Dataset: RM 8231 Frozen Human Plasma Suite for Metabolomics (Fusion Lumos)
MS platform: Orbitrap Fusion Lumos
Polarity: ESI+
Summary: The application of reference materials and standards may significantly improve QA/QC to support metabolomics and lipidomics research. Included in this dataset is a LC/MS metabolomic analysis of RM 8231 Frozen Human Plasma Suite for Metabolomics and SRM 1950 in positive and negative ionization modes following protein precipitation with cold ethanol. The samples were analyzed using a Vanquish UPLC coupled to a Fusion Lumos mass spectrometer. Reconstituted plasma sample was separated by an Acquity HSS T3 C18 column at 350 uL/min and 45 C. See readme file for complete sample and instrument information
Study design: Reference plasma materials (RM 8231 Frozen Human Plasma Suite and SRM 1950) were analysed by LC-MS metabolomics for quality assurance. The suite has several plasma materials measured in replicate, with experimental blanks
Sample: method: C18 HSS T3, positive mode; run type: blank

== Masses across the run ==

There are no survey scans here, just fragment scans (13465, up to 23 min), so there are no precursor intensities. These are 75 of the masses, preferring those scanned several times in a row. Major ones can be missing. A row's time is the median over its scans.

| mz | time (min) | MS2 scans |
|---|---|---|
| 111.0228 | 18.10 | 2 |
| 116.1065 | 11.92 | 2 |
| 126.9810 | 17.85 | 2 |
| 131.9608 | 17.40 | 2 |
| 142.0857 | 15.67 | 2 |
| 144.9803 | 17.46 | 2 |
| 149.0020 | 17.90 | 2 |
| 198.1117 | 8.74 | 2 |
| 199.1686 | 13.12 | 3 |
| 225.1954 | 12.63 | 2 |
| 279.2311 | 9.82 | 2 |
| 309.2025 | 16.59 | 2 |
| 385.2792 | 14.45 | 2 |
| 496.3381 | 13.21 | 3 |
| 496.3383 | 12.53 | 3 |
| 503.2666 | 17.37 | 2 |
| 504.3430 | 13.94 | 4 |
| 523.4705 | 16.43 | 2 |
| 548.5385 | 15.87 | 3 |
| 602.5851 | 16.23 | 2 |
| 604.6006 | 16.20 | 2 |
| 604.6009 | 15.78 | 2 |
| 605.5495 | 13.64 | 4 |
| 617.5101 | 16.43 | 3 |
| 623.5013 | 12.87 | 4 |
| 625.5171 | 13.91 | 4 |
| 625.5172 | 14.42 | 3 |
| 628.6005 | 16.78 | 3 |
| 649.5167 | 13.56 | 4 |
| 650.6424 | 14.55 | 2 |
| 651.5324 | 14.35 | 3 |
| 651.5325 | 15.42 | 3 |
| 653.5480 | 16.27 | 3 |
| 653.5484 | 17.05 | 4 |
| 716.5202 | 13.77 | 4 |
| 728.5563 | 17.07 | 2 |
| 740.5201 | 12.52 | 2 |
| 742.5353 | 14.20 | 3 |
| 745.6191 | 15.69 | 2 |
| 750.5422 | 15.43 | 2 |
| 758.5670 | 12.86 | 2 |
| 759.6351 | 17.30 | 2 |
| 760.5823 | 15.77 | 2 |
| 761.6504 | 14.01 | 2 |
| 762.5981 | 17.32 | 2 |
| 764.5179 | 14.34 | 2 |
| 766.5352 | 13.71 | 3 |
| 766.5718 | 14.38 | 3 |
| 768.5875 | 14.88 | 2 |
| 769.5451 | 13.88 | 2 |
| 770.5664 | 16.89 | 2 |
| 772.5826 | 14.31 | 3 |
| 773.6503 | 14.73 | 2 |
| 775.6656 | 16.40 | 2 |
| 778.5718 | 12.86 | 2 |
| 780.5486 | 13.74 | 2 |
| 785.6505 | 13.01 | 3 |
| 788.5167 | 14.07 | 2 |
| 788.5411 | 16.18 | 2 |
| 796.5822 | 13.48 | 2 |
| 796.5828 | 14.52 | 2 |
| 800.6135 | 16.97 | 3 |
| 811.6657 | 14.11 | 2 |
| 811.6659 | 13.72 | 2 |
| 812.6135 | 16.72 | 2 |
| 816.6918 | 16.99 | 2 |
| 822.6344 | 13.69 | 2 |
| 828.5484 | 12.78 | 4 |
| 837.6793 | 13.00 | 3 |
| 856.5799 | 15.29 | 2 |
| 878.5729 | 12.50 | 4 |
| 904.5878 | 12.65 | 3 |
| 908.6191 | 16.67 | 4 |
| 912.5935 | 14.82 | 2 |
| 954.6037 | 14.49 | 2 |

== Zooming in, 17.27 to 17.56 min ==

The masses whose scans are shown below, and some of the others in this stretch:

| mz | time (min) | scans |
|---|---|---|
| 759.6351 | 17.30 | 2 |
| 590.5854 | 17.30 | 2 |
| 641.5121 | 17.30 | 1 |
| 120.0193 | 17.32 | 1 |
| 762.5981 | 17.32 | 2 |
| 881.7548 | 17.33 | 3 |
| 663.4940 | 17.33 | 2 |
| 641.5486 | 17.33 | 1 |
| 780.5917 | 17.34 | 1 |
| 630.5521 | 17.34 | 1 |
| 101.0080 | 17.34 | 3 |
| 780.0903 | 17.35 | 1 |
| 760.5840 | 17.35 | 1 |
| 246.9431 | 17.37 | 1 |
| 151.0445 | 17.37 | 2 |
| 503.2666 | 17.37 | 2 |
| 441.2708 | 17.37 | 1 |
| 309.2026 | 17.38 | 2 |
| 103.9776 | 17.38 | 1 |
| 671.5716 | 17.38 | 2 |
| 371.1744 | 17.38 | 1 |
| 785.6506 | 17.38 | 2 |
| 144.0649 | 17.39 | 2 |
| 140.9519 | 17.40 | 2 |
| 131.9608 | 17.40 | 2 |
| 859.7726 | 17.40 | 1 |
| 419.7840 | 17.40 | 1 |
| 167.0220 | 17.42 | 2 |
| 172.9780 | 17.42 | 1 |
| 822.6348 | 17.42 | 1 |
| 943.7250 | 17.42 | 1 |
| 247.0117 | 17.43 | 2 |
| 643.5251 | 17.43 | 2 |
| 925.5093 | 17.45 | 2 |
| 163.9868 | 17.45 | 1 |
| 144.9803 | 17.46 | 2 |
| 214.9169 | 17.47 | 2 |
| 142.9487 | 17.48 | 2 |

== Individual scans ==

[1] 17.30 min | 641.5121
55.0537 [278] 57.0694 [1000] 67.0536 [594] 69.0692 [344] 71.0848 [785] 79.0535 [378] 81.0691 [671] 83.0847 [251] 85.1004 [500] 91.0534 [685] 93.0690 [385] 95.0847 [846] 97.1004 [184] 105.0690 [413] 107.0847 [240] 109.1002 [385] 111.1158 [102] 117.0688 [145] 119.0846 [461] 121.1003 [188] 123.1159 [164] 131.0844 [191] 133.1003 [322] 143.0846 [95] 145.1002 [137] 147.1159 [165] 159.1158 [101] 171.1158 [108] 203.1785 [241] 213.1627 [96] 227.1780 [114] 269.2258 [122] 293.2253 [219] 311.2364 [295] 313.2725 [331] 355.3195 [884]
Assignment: Ion formula probably C41H69O5+. Another ion of the same compound would help confirm this. Estimated probability 0.87.
Peaks:
- 55.0537 C4H7+
- 57.0694 C4H9+
- 67.0536 C5H7+
- 69.0692 C5H9+
- 71.0848 C5H11+
- 79.0535 C6H7+
- 81.0691 C6H9+
- 83.0847 C6H11+
- 85.1004 C6H13+
- 91.0534 C7H7+
- 93.0690 C7H9+
- 95.0847 C7H11+
- 97.1004 C7H13+
- 105.0690 C8H9+
- 107.0847 C8H11+
- 109.1002 C8H13+
- 111.1158 C8H15+
- 117.0688 C9H9+
- 119.0846 C9H11+
- 121.1003 C9H13+
- 123.1159 C9H15+
- 131.0844 C10H11+
- 133.1003 C10H13+
- 143.0846 C11H11+
- 145.1002 C11H13+
- 147.1159 C11H15+
- 159.1158 C12H15+
- 171.1158 C13H15+
- 203.1785 C15H23+
- 213.1627 C16H21+
- 227.1780 C17H23+
- 293.2253 C22H29+
- 313.2725 C19H37O3+

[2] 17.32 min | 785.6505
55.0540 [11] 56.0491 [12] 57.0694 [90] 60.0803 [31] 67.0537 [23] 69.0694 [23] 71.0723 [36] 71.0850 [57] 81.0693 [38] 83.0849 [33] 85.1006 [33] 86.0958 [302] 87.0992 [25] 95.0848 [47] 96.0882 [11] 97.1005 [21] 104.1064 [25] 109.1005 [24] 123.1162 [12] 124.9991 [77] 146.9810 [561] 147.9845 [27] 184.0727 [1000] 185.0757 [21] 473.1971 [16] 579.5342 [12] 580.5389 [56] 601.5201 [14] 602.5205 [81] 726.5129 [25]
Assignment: Probably SM 40:2;O2, C45H89N2O6P, as [M+H]+. A better scan would help confirm this. Estimated probability 0.83.
Peaks:
- 57.0694 C4H9+
- 71.0850 C5H11+
- 86.0958 C5H12N+
- 95.0848 C7H11+
- 124.9991 C2H6O4P+
- 184.0727 C5H15NO4P+

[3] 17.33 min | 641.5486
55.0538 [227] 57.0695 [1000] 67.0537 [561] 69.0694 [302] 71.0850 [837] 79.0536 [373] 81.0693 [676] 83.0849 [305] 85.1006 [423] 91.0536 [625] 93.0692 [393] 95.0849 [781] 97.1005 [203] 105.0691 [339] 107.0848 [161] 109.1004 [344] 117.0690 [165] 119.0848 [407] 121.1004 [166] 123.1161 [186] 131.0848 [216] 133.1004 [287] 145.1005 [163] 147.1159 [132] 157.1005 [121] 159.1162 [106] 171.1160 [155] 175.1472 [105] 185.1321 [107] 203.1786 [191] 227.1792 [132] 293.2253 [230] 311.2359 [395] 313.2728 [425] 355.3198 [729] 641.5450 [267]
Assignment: Ion formula probably C42H73O4+.
Peaks:
- 55.0538 C4H7+
- 57.0695 C4H9+
- 67.0537 C5H7+
- 69.0694 C5H9+
- 71.0850 C5H11+
- 79.0536 C6H7+
- 81.0693 C6H9+
- 83.0849 C6H11+
- 85.1006 C6H13+
- 91.0536 C7H7+
- 93.0692 C7H9+
- 95.0849 C7H11+
- 97.1005 C7H13+
- 105.0691 C8H9+
- 107.0848 C8H11+
- 109.1004 C8H13+
- 117.0690 C9H9+
- 119.0848 C9H11+
- 121.1004 C9H13+
- 123.1161 C9H15+
- 131.0848 C10H11+
- 133.1004 C10H13+
- 145.1005 C11H13+
- 147.1159 C11H15+
- 157.1005 C12H13+
- 159.1162 C12H15+
- 171.1160 C13H15+
- 175.1472 C13H19+
- 185.1321 C14H17+
- 203.1786 C15H23+
- 293.2253 C22H29+
- 641.5450 C42H73O4+ precursor

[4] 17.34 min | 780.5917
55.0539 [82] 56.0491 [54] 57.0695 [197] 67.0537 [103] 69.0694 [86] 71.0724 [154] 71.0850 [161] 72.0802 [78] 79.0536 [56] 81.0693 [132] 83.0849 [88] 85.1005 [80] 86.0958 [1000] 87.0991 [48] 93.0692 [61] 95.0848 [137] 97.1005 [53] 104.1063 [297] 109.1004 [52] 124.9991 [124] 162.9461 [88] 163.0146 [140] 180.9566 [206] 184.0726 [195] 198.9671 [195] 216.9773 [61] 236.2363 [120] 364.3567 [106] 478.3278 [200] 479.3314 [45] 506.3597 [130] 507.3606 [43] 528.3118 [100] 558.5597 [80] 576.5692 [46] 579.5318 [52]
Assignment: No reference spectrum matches. Formula: undetermined. Fragments with one fitting formula: 109.1004 C8H13+, 104.1063 C5H14NO+, 97.1005 C7H13+, 95.0848 C7H11+, 93.0692 C7H9+, 86.0958 C5H12N+, 85.1005 C6H13+, 83.0849 C6H11+, 81.0693 C6H9+, 79.0536 C6H7+, 72.0802 C4H10N+, 71.0850 C5H11+, 69.0694 C5H9+, 67.0537 C5H7+, 57.0695 C4H9+, 56.0491 C3H6N+, 55.0539 C4H7+.

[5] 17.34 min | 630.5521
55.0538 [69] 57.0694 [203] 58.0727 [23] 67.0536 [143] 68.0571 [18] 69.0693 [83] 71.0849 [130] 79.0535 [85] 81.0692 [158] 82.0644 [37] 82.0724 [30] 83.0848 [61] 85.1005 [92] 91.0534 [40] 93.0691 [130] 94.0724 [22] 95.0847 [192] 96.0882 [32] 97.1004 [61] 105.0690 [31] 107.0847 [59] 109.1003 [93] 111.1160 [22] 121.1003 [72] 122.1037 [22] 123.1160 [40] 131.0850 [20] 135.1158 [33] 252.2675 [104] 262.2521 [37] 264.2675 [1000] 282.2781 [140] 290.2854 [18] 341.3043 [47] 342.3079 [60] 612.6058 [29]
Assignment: Ion formula probably C41H73O4+. What was isolated is the M+1 isotope of that ion.

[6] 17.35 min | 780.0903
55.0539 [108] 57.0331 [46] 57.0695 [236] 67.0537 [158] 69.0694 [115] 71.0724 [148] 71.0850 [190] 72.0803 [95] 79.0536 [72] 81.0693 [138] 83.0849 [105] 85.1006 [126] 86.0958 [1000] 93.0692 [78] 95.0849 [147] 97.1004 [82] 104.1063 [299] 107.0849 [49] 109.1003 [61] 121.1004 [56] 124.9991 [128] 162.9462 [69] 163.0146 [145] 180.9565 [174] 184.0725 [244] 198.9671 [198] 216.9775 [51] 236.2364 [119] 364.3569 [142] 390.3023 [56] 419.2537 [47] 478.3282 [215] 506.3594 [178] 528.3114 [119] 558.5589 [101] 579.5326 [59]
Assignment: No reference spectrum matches. Formula: undetermined. Fragments with one fitting formula: 121.1004 C9H13+, 109.1003 C8H13+, 104.1063 C5H14NO+, 97.1004 C7H13+, 95.0849 C7H11+, 93.0692 C7H9+, 86.0958 C5H12N+, 85.1006 C6H13+, 83.0849 C6H11+, 81.0693 C6H9+, 79.0536 C6H7+, 72.0803 C4H10N+, 71.0850 C5H11+, 69.0694 C5H9+, 67.0537 C5H7+, 57.0695 C4H9+, 55.0539 C4H7+.

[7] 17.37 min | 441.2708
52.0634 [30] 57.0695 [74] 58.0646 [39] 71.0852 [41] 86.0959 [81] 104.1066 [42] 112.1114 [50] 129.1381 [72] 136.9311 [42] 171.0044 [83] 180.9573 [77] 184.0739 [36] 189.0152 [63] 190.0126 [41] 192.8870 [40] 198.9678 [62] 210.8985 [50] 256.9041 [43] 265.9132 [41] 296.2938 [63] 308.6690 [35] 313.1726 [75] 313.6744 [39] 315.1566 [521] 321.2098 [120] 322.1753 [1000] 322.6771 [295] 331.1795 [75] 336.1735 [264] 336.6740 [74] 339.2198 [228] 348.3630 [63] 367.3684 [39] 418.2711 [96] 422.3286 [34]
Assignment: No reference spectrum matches. Formula: undetermined. Fragments with one fitting formula: 129.1381 C7H17N2+, 112.1114 C7H14N+, 86.0959 C5H12N+, 57.0695 C4H9+.

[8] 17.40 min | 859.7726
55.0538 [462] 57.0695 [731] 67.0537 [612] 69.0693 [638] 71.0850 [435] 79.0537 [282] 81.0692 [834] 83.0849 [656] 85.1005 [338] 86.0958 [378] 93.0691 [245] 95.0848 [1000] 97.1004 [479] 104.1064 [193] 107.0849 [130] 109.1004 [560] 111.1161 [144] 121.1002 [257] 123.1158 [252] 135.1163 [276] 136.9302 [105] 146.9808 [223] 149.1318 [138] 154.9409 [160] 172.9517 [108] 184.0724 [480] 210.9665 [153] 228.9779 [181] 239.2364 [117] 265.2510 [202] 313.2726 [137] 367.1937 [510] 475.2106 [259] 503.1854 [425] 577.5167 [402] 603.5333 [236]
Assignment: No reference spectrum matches. Formula: undetermined. Fragments with one fitting formula: 149.1318 C11H17+, 135.1163 C10H15+, 123.1158 C9H15+, 121.1002 C9H13+, 111.1161 C8H15+, 109.1004 C8H13+, 107.0849 C8H11+, 104.1064 C5H14NO+, 97.1004 C7H13+, 95.0848 C7H11+, 93.0691 C7H9+, 86.0958 C5H12N+, 85.1005 C6H13+, 83.0849 C6H11+, 81.0692 C6H9+, 79.0537 C6H7+, 71.0850 C5H11+, 69.0693 C5H9+, 67.0537 C5H7+, 57.0695 C4H9+, 55.0538 C4H7+.

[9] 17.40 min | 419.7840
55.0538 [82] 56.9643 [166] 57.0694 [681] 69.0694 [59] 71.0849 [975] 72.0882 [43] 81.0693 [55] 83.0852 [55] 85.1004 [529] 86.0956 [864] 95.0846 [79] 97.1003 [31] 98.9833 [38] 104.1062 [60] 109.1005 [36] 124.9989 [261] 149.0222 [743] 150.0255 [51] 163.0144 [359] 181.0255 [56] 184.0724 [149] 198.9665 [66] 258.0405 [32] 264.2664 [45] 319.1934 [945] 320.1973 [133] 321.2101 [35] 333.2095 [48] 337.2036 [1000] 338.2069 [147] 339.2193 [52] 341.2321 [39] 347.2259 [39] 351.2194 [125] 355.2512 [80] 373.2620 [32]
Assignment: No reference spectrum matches. Formula: undetermined. Fragments with one fitting formula: 104.1062 C5H14NO+, 95.0846 C7H11+, 86.0956 C5H12N+, 85.1004 C6H13+, 83.0852 C6H11+, 81.0693 C6H9+, 71.0849 C5H11+, 69.0694 C5H9+, 57.0694 C4H9+, 55.0538 C4H7+.

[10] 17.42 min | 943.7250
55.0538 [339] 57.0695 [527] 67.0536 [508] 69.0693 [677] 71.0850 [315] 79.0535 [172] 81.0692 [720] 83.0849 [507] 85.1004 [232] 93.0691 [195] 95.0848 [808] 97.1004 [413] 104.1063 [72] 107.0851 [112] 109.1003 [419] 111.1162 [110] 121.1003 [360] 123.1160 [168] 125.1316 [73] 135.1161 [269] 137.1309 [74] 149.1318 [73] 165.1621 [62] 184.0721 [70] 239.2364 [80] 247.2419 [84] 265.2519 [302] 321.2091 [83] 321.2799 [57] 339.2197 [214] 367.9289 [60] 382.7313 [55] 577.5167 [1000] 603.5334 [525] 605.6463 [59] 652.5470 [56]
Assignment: Ion formula probably C56H100N2O7P+. Another ion of the same compound would help confirm this. Estimated probability 0.64.
Peaks:
- 55.0538 C4H7+
- 57.0695 C4H9+
- 67.0536 C5H7+
- 69.0693 C5H9+
- 71.0850 C5H11+
- 79.0535 C6H7+
- 81.0692 C6H9+
- 83.0849 C6H11+
- 85.1004 C6H13+
- 93.0691 C7H9+
- 95.0848 C7H11+
- 97.1004 C7H13+
- 104.1063 C5H14NO+
- 107.0851 C8H11+
- 109.1003 C8H13+
- 111.1162 C8H15+
- 121.1003 C9H13+
- 123.1160 C9H15+
- 125.1316 C9H17+
- 135.1161 C10H15+
- 137.1309 C10H17+
- 149.1318 C11H17+
- 165.1621 C12H21+
- 184.0721 C5H15NO4P+

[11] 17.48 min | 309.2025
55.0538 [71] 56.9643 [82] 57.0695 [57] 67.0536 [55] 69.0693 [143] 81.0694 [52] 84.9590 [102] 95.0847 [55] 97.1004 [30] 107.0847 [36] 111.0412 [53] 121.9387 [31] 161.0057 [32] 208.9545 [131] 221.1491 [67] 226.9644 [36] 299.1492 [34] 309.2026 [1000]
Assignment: C16H30NaO4+; most likely C16H30O4 as [M+Na]+. No structure assigned. Estimated probability 0.95.
Peaks:
- 55.0538 C4H7+
- 57.0695 C4H9+
- 67.0536 C5H7+
- 69.0693 C5H9+
- 81.0694 C6H9+
- 95.0847 C7H11+
- 97.1004 C7H13+
- 107.0847 C8H11+
- 111.0412 C4H8NaO2+
- 221.1491 C12H22NaO2+
- 309.2026 C16H30NaO4+ precursor

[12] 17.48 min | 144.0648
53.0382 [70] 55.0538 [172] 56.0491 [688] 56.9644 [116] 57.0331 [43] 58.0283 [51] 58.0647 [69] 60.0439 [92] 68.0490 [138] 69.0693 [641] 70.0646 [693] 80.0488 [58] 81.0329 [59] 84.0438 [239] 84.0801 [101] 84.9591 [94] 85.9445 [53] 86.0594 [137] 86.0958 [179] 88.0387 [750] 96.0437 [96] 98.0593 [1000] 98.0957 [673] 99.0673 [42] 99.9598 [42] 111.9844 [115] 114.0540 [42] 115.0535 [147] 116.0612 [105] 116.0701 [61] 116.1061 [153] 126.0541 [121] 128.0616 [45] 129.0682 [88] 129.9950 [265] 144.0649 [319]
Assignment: Ion formula C6H10NO3+; adduct and structure open. Estimated probability 0.98.
Peaks:
- 53.0382 C4H5+
- 55.0538 C4H7+
- 56.0491 C3H6N+
- 57.0331 C3H5O+
- 58.0283 C2H4NO+
- 58.0647 C3H8N+
- 60.0439 C2H6NO+
- 68.0490 C4H6N+
- 69.0693 C5H9+
- 70.0646 C4H8N+
- 80.0488 C5H6N+
- 81.0329 C5H5O+
- 84.0438 C4H6NO+
- 86.0594 C4H8NO+
- 88.0387 C3H6NO2+
- 96.0437 C5H6NO+
- 98.0593 C5H8NO+
- 114.0540 C5H8NO2+
- 116.0701 C5H10NO2+
- 126.0541 C6H8NO2+
- 144.0649 C6H10NO3+ precursor

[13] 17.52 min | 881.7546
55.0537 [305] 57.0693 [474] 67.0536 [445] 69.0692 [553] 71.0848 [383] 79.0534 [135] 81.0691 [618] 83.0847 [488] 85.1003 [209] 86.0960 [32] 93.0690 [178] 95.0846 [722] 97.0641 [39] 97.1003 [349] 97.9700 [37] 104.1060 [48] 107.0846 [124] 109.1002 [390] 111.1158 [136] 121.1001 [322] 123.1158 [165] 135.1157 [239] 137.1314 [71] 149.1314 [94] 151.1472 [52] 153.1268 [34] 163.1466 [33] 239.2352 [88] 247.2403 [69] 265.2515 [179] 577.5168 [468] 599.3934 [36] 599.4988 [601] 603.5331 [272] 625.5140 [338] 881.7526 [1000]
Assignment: C55H102NaO6+; most likely C55H102O6 as [M+Na]+. No structure assigned. Estimated probability 0.95. Class: Glycerolipids.
Peaks:
- 55.0537 C4H7+
- 57.0693 C4H9+
- 67.0536 C5H7+
- 69.0692 C5H9+
- 71.0848 C5H11+
- 79.0534 C6H7+
- 81.0691 C6H9+
- 83.0847 C6H11+
- 85.1003 C6H13+
- 93.0690 C7H9+
- 95.0846 C7H11+
- 97.0641 C6H9O+
- 97.1003 C7H13+
- 107.0846 C8H11+
- 109.1002 C8H13+
- 111.1158 C8H15+
- 121.1001 C9H13+
- 123.1158 C9H15+
- 135.1157 C10H15+
- 137.1314 C10H17+
- 149.1314 C11H17+
- 151.1472 C11H19+
- 153.1268 C10H17O+
- 163.1466 C12H19+
- 239.2352 C16H31O+
- 247.2403 C18H31+
- 265.2515 C18H33O+
- 577.5168 C37H69O4+
- 625.5140 C39H70NaO4+
- 881.7526 C55H102NaO6+ precursor

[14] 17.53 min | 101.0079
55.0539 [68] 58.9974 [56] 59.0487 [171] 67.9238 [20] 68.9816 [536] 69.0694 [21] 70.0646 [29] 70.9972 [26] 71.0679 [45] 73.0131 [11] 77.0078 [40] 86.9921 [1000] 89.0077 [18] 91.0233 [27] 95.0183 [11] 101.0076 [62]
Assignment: Probably not a sample metabolite as such: magnesium adduct ion, MgC2H5O3+. Estimated probability 0.97.

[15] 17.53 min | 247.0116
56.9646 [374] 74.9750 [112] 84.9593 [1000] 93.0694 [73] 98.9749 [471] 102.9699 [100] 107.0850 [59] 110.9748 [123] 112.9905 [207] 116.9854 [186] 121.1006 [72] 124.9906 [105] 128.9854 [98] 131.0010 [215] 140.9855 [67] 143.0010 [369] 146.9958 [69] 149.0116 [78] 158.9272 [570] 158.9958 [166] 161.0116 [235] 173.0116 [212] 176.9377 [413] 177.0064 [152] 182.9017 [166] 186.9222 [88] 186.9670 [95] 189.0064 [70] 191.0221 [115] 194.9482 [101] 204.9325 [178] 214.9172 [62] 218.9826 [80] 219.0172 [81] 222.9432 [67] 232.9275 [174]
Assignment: Probably not a sample metabolite as such: calcium adduct ion, CaC7H11O7+. Estimated probability 0.58.

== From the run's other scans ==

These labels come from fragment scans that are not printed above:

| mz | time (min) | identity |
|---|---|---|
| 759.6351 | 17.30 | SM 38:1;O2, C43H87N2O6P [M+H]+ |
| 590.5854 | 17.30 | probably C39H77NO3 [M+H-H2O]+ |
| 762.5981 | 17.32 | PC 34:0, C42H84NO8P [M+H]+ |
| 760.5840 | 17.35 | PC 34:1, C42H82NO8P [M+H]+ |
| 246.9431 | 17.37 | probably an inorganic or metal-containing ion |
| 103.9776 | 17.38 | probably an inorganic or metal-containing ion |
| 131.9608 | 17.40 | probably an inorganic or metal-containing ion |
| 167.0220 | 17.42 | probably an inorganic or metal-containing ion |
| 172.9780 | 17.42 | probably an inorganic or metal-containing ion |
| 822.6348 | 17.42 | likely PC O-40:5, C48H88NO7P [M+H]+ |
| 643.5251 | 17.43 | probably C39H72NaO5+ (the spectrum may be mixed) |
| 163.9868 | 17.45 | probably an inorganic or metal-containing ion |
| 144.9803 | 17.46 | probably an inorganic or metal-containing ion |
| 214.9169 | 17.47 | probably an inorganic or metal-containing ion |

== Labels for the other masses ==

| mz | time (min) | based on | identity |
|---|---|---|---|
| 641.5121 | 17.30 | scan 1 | tentatively C41H69O5+ |
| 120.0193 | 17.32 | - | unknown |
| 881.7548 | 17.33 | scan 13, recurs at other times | probably C55H102O6 [M+Na]+ (perhaps background, or a peak's tail) |
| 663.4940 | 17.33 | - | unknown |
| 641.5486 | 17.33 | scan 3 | tentatively C42H73O4+ |
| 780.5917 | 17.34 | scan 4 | unknown |
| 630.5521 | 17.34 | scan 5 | perhaps an isotope peak of C41H73O4+ |
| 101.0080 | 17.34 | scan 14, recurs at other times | probably a magnesium adduct ion (perhaps background, or a peak's tail) |
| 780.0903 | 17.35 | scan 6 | unknown |
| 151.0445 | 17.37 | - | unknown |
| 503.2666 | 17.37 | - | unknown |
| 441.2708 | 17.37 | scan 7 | unknown |
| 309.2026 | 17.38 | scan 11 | probably C16H30O4 [M+Na]+ |
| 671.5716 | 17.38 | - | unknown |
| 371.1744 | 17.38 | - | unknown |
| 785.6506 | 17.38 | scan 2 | likely SM 40:2;O2, C45H89N2O6P [M+H]+ |
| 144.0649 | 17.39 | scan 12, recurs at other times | C6H10NO3+ (perhaps background, or a peak's tail) |
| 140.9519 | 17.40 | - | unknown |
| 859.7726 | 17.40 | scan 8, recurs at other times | unknown (perhaps background, or a peak's tail) |
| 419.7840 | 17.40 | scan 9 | unknown |
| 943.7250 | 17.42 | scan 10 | tentatively C56H100N2O7P+ |
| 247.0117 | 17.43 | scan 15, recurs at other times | probably a calcium adduct ion (perhaps background, or a peak's tail) |
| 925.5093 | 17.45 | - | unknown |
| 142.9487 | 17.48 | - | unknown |